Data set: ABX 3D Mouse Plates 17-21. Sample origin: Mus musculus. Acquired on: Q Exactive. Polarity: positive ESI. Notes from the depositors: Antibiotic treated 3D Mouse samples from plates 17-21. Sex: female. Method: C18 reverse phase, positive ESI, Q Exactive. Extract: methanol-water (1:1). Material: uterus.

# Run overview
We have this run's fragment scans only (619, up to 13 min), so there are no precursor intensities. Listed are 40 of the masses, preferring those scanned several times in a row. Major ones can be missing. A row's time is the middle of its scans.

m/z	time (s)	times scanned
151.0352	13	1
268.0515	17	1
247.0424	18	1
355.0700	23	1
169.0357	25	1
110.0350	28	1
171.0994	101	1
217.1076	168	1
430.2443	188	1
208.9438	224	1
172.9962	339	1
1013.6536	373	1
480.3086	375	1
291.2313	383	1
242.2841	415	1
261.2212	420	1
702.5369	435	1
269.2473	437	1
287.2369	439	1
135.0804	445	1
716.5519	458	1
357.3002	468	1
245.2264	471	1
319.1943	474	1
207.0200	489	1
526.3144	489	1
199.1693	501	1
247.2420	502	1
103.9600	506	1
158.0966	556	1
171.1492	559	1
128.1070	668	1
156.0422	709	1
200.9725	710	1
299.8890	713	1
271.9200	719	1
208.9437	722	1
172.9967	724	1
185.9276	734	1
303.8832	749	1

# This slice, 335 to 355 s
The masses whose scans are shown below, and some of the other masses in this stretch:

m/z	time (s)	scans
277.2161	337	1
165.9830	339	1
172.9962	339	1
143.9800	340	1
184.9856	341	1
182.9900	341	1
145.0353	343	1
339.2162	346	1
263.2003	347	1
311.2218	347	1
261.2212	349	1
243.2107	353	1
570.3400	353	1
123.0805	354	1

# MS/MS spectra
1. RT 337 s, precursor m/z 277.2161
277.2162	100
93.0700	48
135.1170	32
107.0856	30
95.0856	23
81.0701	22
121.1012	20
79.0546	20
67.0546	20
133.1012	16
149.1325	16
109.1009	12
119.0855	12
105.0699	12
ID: Composition C18H29O2+; not identified further. (p = 1.00).
Peaks:
  67.0546 C5H7+
  79.0546 C6H7+
  81.0701 C6H9+
  93.0700 C7H9+
  95.0856 C7H11+
  105.0699 C8H9+
  107.0856 C8H11+
  109.1009 C8H13+
  119.0855 C9H11+
  121.1012 C9H13+
  133.1012 C10H13+
  135.1170 C10H15+
  149.1325 C11H17+
  277.2162 C18H29O2+ precursor

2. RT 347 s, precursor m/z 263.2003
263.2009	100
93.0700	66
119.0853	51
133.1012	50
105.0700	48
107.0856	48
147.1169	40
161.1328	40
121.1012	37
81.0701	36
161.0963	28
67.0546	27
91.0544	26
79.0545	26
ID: Composition C17H27O2+; not identified further. (p = 1.00).
Peaks:
  67.0546 C5H7+
  79.0545 C6H7+
  81.0701 C6H9+
  91.0544 C7H7+
  93.0700 C7H9+
  105.0700 C8H9+
  107.0856 C8H11+
  119.0853 C9H11+
  121.1012 C9H13+
  133.1012 C10H13+
  147.1169 C11H15+
  161.0963 C11H13O+
  161.1328 C12H17+
  263.2009 C17H27O2+ precursor

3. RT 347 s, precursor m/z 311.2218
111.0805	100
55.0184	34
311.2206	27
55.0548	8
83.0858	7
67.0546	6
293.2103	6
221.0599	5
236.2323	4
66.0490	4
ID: Composition C18H31O4+; not identified further. This ion alone may not settle the call. (p = 0.91).
Peaks:
  55.0184 C3H3O+
  55.0548 C4H7+
  67.0546 C5H7+
  83.0858 C6H11+
  111.0805 C7H11O+
  293.2103 C18H29O3+
  311.2206 C18H31O4+ precursor

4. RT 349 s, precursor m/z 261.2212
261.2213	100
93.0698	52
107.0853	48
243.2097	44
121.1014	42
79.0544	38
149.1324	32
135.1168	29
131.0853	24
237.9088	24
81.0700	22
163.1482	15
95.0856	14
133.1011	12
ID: Composition C18H29O+; not identified further. (p = 1.00).
Peaks:
  79.0544 C6H7+
  81.0700 C6H9+
  93.0698 C7H9+
  95.0856 C7H11+
  107.0853 C8H11+
  121.1014 C9H13+
  131.0853 C10H11+
  133.1011 C10H13+
  135.1168 C10H15+
  149.1324 C11H17+
  163.1482 C12H19+
  261.2213 C18H29O+ precursor

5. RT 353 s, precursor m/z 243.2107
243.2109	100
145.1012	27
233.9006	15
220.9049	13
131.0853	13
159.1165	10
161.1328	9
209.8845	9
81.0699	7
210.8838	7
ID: Composition C18H27+; not identified further. (p = 1.00).
Peaks:
  81.0699 C6H9+
  131.0853 C10H11+
  145.1012 C11H13+
  159.1165 C12H15+
  161.1328 C12H17+
  243.2109 C18H27+ precursor

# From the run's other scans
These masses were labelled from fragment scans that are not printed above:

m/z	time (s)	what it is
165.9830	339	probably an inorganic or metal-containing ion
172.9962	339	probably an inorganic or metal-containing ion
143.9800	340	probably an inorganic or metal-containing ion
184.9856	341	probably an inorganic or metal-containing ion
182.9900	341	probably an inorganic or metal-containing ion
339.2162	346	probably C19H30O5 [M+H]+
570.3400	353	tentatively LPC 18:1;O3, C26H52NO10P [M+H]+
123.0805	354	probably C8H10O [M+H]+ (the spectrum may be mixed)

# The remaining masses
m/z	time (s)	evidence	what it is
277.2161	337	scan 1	C18H29O2+
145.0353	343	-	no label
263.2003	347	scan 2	C17H27O2+
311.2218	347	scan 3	probably C18H31O4+
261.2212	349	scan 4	C18H29O+
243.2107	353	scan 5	C18H27+